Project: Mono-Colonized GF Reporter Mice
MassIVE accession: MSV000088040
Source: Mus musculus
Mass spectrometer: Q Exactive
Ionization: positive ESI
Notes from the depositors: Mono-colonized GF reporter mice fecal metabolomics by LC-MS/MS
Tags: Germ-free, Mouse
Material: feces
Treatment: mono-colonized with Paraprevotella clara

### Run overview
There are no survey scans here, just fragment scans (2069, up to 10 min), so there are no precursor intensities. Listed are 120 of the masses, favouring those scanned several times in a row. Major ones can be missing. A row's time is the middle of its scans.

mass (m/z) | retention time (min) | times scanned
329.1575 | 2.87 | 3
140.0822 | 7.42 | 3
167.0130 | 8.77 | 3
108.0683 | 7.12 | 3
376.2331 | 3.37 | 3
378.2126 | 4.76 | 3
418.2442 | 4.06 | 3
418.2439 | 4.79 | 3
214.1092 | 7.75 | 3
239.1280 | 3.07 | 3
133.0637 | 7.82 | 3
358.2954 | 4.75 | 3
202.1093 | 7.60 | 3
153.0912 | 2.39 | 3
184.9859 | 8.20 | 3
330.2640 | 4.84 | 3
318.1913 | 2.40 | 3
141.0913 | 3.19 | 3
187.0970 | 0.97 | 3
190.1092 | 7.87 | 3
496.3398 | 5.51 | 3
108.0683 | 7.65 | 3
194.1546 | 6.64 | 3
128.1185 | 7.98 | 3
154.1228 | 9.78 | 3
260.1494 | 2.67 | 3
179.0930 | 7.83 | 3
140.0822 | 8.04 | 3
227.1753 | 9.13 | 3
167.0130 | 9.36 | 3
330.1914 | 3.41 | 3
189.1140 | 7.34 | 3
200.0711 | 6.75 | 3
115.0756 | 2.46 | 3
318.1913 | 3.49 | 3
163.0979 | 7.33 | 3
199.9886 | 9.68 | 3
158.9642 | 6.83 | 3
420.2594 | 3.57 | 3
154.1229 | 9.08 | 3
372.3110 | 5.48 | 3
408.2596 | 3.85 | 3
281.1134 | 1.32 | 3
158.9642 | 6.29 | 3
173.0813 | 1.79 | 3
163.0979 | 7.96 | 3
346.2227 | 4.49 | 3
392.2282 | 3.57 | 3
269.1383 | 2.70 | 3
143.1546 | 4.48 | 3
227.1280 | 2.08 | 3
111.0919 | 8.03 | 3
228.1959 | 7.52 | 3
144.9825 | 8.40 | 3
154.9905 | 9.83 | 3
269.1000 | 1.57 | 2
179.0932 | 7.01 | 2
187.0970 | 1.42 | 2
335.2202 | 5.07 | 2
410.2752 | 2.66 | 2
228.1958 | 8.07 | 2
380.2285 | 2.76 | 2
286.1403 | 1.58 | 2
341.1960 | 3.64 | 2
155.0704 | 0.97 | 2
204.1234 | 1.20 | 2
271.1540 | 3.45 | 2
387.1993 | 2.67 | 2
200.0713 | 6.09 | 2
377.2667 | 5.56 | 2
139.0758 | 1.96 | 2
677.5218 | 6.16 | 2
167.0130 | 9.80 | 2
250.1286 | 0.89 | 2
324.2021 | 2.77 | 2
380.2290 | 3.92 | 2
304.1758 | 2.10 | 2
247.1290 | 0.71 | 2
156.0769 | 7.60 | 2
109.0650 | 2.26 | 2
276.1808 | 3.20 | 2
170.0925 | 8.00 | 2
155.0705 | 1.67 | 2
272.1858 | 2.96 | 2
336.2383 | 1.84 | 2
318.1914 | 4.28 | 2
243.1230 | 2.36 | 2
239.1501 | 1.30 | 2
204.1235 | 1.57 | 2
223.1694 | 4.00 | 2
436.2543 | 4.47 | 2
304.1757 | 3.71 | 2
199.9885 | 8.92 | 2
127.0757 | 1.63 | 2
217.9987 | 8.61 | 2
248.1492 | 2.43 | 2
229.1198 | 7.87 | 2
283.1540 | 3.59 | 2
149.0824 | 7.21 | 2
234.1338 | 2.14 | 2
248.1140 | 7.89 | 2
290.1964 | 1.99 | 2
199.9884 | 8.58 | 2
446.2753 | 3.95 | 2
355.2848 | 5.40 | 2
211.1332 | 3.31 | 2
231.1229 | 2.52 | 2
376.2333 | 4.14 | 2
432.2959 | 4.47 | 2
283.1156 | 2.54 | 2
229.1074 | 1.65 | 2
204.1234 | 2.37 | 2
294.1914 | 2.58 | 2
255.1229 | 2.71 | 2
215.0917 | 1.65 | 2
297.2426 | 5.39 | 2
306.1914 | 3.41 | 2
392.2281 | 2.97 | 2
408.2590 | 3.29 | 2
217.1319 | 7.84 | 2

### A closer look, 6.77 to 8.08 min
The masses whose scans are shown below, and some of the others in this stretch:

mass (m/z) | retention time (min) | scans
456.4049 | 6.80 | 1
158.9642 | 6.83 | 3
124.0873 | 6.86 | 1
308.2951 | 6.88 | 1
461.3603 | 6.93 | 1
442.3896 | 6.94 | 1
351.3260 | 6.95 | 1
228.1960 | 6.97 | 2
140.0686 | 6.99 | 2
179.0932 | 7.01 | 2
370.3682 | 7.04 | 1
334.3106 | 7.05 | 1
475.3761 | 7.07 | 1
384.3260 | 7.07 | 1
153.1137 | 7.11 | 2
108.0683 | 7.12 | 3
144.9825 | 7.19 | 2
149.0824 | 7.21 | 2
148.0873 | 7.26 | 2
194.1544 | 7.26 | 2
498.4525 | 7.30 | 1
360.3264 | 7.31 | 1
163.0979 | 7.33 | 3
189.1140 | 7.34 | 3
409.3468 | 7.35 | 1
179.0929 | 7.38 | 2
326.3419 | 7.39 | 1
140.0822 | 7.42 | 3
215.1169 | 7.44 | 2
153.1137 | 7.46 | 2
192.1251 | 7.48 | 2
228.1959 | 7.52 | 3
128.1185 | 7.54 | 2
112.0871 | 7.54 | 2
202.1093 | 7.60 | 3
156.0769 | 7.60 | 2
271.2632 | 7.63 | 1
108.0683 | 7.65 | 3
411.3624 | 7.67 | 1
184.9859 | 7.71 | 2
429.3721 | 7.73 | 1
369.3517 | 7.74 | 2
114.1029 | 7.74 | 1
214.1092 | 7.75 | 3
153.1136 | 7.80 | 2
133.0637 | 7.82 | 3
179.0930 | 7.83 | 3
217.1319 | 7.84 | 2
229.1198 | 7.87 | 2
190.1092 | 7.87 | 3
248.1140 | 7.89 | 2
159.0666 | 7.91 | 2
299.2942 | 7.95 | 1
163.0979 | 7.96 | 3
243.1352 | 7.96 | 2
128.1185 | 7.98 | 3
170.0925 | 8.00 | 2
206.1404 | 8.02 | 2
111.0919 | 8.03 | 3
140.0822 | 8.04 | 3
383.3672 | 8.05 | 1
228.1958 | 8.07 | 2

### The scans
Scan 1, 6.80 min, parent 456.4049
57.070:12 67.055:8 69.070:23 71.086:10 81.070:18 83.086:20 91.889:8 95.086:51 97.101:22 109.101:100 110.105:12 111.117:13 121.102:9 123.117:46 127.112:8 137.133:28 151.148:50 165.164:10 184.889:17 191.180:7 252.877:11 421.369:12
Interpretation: Peaks explained: 151.148 C11H19+, 137.133 C10H17+, 123.117 C9H15+, 109.101 C8H13+, 95.086 C7H11+, 69.070 C5H9+. Ion formula C27H54NO4+; adduct and structure open. (p = 0.99)

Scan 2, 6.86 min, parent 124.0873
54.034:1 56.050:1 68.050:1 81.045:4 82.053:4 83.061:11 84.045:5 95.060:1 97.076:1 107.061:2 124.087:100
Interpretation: Assigned ions: 107.061 C6H7N2+, 83.061 C4H7N2+, 81.045 C4H5N2+. Ion formula C6H10N3+; adduct and structure open. (p = 1.00)

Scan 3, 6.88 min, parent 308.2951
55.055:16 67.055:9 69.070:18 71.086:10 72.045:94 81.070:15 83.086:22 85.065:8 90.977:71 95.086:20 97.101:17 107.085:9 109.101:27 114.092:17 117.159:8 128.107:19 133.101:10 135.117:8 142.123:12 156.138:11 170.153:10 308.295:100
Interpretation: Peaks explained: 109.101 C8H13+, 95.086 C7H11+, 83.086 C6H11+, 72.045 C3H6NO+. A weak lead: FA 18:2 amide of dimethylamine, C20H37NO, [M+H]+. (p = 0.54)

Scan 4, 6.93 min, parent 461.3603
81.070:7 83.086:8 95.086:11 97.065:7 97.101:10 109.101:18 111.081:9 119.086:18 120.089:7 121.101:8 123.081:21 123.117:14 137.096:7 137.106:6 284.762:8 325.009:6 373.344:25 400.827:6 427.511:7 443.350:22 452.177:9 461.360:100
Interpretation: Ion formula C27H50NaO4+; adduct and structure open. This ion alone may not settle the call. (p = 0.92)

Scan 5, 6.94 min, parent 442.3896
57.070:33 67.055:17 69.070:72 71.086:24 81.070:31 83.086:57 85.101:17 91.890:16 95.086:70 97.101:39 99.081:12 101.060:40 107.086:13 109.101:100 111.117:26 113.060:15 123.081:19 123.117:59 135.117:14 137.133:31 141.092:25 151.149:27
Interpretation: Peaks explained: 123.117 C9H15+, 109.101 C8H13+, 95.086 C7H11+, 69.070 C5H9+. Ion formula C26H52NO4+; adduct and structure open. (p = 0.99)

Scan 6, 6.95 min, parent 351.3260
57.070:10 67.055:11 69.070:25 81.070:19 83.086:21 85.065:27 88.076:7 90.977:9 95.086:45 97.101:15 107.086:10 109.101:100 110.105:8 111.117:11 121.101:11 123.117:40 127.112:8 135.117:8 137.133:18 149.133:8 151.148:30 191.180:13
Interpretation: Assigned ions: 109.101 C8H13+, 95.086 C7H11+. C23H43O2+; most likely C23H42O2 as [M+H]+. No structure assigned. (p = 0.79)

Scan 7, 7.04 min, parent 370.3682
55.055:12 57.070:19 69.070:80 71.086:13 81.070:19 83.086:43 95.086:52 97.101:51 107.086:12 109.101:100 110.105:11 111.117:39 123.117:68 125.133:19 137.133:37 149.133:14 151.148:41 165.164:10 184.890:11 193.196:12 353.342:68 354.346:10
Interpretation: Assigned ions: 123.117 C9H15+, 109.101 C8H13+, 69.070 C5H9+. C23H48NO2+; most likely C23H44O2 as [M+NH4]+. No structure assigned. (p = 0.88)

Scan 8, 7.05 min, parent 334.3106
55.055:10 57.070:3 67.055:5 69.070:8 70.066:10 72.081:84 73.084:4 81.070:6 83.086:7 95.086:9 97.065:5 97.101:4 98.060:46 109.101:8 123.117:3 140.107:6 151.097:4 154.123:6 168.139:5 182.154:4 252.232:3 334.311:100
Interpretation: Fragment formulas: 98.060 C5H8NO+, 95.086 C7H11+, 72.081 C4H10N+, 70.066 C4H8N+, 69.070 C5H9+, 55.055 C4H7+. Ion formula C22H40NO+; adduct and structure open. (p = 1.00) Class: Pyrrolidines.

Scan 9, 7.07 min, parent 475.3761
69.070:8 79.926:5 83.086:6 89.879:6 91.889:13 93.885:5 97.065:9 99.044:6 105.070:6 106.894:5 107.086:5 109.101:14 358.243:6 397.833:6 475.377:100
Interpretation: Tentative composition C28H52NaO4+. This ion alone may not settle the call. (p = 0.84)

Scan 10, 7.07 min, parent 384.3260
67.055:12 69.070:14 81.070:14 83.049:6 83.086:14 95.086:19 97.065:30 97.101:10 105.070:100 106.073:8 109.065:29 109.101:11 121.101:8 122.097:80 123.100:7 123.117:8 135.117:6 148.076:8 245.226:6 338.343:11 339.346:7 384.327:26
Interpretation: Assigned ions: 122.097 C8H12N+, 105.070 C8H9+. Tentative: FA 18:2 amide of phenethylamine (C26H41NO, [M+H]+). The chain is known only by its carbons and double bonds. Class: N-acyl amide.

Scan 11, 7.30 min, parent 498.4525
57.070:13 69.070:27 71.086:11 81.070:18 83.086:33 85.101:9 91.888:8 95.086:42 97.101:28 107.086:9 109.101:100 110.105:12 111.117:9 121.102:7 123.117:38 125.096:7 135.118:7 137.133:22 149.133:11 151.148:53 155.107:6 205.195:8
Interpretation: Assigned product ions: 151.148 C11H19+, 123.117 C9H15+, 109.101 C8H13+, 95.086 C7H11+. Tentative composition C30H60NO4+. (p = 0.61)

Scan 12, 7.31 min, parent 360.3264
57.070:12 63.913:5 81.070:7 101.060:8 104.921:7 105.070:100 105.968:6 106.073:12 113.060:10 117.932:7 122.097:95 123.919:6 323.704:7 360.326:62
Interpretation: Assigned ions: 122.097 C8H12N+, 105.070 C8H9+. C24H42NO+; most likely C24H41NO as [M+H]+. No structure assigned. (p = 0.96) Class: Fatty Acyls.

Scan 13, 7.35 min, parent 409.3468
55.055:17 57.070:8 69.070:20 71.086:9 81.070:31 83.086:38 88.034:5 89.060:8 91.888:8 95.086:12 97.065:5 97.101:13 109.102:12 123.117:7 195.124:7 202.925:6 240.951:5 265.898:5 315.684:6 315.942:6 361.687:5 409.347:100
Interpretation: Assigned product ions: 83.086 C6H11+, 81.070 C6H9+, 69.070 C5H9+, 55.055 C4H7+. Ion formula C29H45O+; adduct and structure open. (p = 0.99). Class: Steroids and steroid derivatives.
Possible structures (probability):
CCC(C=CC(C)C1CCC2C3CC(=O)C4=CC=CCC4(C)C3CCC12C)C(C)C as [M+H]+ 0.09
CCC(C=CC(C)C1CCC2C3C(=O)C=C4C=CCCC4(C)C3CCC12C)C(C)C as [M+H]+ 0.06
CCC(C=CC(C)C1CCC2C3C=CC4(OO)CC(O)CCC4(C)C3CCC12C)C(C)C as [M+H-2H2O]+ 0.04
not listed 0.81

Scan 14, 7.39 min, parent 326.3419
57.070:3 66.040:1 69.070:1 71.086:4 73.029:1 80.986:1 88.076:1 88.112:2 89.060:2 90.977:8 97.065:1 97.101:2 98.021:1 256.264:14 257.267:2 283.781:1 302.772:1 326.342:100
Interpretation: Fragments: 256.264 C16H34NO+, 71.086 C5H11+, 57.070 C4H9+. C21H44NO+; most likely C21H43NO as [M+H]+. No structure assigned. (p = 0.77).
Possible structures for C21H43NO [M+H]+ (probability):
N-(3-methylbutyl)hexadecanamide, CCCCCCCCCCCCCCCC(=O)NCCC(C)C 0.13
N-(3-methylbutan-2-yl)hexadecanamide, CCCCCCCCCCCCCCCC(=O)NC(C)C(C)C 0.09
amylamine-C16:0, CCCCCCCCCCCCCCCC(=O)NCCCCC 0.08
N-pentan-3-ylhexadecanamide, CCCCCCCCCCCCCCCC(=O)NC(CC)CC 0.04
not listed 0.66

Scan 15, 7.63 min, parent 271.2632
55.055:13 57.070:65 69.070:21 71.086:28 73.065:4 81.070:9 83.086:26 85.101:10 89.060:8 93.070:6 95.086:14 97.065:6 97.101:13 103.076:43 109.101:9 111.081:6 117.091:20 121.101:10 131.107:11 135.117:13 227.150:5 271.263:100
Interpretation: Fragment formulas: 103.076 C5H11O2+, 57.070 C4H9+. C17H35O2+; most likely C17H34O2 as [M+H]+. No structure assigned. (p = 0.97). Class: Fatty Acyls.
Possible structures for C17H34O2 [M+H]+ (probability):
Methyl hexadecanoate, CCCCCCCCCCCCCCCC(=O)OC 0.38
not listed 0.62

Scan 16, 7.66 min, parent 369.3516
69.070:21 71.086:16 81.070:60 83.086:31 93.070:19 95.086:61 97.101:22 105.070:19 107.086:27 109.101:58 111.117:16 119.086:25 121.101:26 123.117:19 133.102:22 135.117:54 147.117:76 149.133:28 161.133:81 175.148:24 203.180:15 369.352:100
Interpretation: Assigned product ions: 161.133 C12H17+, 147.117 C11H15+. Ion formula C27H45+; adduct and structure open. (p = 1.00)

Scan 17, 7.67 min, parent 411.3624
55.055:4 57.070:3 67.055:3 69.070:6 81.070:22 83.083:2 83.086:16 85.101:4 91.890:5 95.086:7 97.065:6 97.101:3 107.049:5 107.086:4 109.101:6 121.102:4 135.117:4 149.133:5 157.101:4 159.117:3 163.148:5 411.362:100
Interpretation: Fragments: 109.101 C8H13+, 97.065 C6H9O+, 95.086 C7H11+, 83.086 C6H11+, 81.070 C6H9+, 69.070 C5H9+. Ion formula C29H47O+; adduct and structure open. (p = 1.00)

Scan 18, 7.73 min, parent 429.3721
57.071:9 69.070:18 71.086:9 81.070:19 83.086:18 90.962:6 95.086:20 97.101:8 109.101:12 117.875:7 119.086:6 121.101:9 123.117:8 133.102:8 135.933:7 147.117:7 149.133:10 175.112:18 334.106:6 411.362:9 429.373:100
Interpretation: Peaks explained: 175.112 C12H15O+, 109.101 C8H13+, 95.086 C7H11+, 83.086 C6H11+, 81.070 C6H9+, 69.070 C5H9+. Ion formula C29H49O2+; adduct and structure open. (p = 1.00)

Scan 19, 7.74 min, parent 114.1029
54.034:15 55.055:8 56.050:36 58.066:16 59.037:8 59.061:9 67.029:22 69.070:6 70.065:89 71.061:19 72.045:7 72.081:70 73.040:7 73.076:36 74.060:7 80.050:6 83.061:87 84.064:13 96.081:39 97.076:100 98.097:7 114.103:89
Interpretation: Assigned ions: 97.076 C5H9N2+, 83.061 C4H7N2+, 73.076 C3H9N2+, 72.081 C4H10N+, 70.065 C4H8N+, 56.050 C3H6N+. Ion formula C5H12N3+; adduct and structure open. (p = 1.00)

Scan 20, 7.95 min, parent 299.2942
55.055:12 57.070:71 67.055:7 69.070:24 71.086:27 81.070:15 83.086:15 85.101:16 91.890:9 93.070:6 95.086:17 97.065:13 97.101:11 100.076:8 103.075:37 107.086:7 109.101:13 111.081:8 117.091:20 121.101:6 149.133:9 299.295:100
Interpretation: Assigned ions: 103.075 C5H11O2+, 57.070 C4H9+. C19H39O2+; most likely C19H38O2 as [M+H]+. No structure assigned. (p = 0.93)

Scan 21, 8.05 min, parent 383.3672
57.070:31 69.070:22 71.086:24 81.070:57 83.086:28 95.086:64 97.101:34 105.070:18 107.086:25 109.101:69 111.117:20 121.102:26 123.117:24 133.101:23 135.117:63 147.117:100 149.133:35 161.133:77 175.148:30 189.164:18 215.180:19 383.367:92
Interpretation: Peaks explained: 161.133 C12H17+, 147.117 C11H15+, 135.117 C10H15+, 109.101 C8H13+, 95.086 C7H11+, 81.070 C6H9+. Ion formula C28H47+; adduct and structure open. (p = 1.00).
Possible structures (probability):
Campesterol, CC(C)C(C)CCC(C)C1CCC2C3CC=C4CC(O)CCC4(C)C3CCC12C as [M+H-H2O]+ 0.26
6alpha-hydroxycampestanol, CC(C)C(C)CCC(C)C1CCC2C3CC(O)C4CC(O)CCC4(C)C3CCC12C as [M+H-2H2O]+ 0.04
not listed 0.70

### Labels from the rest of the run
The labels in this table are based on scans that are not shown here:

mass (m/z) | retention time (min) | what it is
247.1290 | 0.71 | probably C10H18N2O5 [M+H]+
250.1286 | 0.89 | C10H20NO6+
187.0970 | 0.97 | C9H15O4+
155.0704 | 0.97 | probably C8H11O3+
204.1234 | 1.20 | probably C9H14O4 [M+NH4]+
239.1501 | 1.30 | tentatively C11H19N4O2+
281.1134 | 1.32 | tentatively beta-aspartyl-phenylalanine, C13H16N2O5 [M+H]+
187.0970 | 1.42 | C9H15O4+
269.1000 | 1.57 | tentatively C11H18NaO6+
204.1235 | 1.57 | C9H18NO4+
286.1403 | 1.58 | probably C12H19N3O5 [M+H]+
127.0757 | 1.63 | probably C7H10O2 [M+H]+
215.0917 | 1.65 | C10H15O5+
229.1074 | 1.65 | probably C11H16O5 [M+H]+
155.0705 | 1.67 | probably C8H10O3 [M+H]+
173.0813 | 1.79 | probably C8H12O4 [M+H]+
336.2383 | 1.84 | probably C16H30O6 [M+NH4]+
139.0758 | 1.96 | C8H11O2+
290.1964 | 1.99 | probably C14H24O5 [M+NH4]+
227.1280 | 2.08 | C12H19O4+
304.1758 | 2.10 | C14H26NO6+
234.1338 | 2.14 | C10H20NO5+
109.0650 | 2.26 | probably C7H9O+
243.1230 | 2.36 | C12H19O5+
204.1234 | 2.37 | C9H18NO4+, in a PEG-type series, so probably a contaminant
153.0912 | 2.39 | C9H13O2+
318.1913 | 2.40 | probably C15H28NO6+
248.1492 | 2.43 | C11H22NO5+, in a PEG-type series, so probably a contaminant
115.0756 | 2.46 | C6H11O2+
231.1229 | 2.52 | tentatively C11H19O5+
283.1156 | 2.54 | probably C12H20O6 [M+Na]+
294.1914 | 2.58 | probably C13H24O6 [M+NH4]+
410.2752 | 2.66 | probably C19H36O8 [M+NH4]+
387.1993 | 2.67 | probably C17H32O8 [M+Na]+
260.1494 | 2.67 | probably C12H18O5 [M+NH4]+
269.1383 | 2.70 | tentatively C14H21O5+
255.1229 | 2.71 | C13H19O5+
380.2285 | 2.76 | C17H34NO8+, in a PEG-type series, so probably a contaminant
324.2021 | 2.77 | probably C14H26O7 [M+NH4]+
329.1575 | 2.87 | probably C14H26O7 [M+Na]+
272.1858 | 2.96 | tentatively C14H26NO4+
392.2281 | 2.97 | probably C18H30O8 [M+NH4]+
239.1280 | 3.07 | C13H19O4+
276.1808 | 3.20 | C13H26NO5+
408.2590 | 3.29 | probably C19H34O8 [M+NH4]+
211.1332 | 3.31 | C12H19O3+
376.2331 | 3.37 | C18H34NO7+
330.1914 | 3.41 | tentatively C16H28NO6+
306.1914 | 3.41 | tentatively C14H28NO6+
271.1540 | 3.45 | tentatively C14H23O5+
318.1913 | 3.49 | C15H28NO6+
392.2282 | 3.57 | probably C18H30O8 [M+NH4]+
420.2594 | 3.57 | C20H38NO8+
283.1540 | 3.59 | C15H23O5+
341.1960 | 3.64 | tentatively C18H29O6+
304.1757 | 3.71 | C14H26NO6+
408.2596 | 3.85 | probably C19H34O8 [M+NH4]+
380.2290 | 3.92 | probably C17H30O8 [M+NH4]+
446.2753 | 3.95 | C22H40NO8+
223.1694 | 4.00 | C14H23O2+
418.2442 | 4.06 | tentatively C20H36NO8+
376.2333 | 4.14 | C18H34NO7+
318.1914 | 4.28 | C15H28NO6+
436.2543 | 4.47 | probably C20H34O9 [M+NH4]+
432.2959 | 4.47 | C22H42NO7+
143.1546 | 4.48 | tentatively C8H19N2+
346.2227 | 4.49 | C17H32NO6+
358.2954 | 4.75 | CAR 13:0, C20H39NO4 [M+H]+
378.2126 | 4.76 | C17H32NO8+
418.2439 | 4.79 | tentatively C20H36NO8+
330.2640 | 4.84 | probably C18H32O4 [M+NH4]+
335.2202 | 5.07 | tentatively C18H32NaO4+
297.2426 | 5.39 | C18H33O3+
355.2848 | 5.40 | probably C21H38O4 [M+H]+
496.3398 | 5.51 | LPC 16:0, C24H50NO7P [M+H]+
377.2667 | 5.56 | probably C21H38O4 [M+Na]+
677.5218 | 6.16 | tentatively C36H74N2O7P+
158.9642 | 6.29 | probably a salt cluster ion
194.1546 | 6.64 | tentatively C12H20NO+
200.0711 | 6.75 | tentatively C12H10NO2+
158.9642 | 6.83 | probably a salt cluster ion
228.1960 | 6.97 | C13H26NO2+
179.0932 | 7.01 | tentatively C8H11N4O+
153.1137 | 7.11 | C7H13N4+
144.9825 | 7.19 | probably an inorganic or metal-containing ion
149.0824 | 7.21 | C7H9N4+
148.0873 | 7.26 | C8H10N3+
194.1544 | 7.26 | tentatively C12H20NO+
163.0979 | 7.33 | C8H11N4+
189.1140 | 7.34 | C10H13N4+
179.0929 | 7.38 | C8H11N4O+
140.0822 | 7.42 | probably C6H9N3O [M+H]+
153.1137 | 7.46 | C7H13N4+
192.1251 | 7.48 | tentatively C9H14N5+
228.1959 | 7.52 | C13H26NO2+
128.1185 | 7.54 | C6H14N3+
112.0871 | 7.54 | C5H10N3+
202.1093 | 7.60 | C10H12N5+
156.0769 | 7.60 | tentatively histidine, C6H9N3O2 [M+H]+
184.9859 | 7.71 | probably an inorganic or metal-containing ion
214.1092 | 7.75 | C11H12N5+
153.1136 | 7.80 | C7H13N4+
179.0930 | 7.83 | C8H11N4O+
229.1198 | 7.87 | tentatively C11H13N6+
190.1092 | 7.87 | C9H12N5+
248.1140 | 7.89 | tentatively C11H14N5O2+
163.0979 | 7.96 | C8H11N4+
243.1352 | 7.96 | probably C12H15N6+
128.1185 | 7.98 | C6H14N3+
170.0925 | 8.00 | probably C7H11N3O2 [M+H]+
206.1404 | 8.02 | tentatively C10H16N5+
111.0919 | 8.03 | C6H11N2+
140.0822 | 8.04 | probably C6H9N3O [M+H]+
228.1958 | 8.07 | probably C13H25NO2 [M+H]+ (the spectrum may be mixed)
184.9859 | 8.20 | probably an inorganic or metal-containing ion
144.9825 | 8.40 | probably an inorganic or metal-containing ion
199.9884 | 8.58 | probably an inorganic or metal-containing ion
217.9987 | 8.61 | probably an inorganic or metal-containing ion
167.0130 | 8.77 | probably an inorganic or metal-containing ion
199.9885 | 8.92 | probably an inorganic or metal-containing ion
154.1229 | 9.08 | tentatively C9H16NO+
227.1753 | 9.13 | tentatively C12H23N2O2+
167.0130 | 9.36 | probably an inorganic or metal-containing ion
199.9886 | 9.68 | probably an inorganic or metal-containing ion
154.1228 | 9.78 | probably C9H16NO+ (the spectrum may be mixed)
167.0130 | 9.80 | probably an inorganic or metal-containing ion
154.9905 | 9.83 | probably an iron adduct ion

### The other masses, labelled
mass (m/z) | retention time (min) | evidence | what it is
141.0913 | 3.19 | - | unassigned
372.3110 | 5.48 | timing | probably [M+NH4]+ of the molecule that gives 355.2848 (C21H38O4)
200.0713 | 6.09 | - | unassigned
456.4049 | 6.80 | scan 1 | C27H54NO4+
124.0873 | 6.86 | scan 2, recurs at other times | C6H10N3+ (perhaps background, or a peak's tail)
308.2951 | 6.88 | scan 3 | tentatively FA 18:2 amide of dimethylamine, C20H37NO [M+H]+
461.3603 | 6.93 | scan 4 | probably C27H50NaO4+
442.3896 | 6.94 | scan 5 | C26H52NO4+
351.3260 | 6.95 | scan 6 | probably C23H42O2 [M+H]+
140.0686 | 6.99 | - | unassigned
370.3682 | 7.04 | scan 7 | probably C23H44O2 [M+NH4]+
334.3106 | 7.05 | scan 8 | C22H40NO+
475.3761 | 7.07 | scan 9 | tentatively C28H52NaO4+
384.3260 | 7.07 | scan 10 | tentatively FA 18:2 amide of phenethylamine or an isomer, C26H41NO [M+H]+
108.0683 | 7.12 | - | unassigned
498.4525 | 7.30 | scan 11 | tentatively C30H60NO4+
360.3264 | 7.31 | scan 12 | probably C24H41NO [M+H]+
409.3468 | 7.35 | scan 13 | C29H45O+
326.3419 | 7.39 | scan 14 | probably C21H43NO [M+H]+
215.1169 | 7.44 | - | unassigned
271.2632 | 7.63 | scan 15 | probably C17H34O2 [M+H]+
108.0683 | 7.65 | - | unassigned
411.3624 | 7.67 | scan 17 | C29H47O+
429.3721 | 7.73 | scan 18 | C29H49O2+
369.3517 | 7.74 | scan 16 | C27H45+
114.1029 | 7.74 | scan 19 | C5H12N3+
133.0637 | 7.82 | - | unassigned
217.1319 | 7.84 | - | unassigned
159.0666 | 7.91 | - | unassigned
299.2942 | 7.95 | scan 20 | probably C19H38O2 [M+H]+
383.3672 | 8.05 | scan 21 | C28H47+

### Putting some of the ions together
- At 5.40 min, 2 masses probably come from one molecule, C21H38O4: 355.2848 [M+H]+ and 372.3110 [M+NH4]+.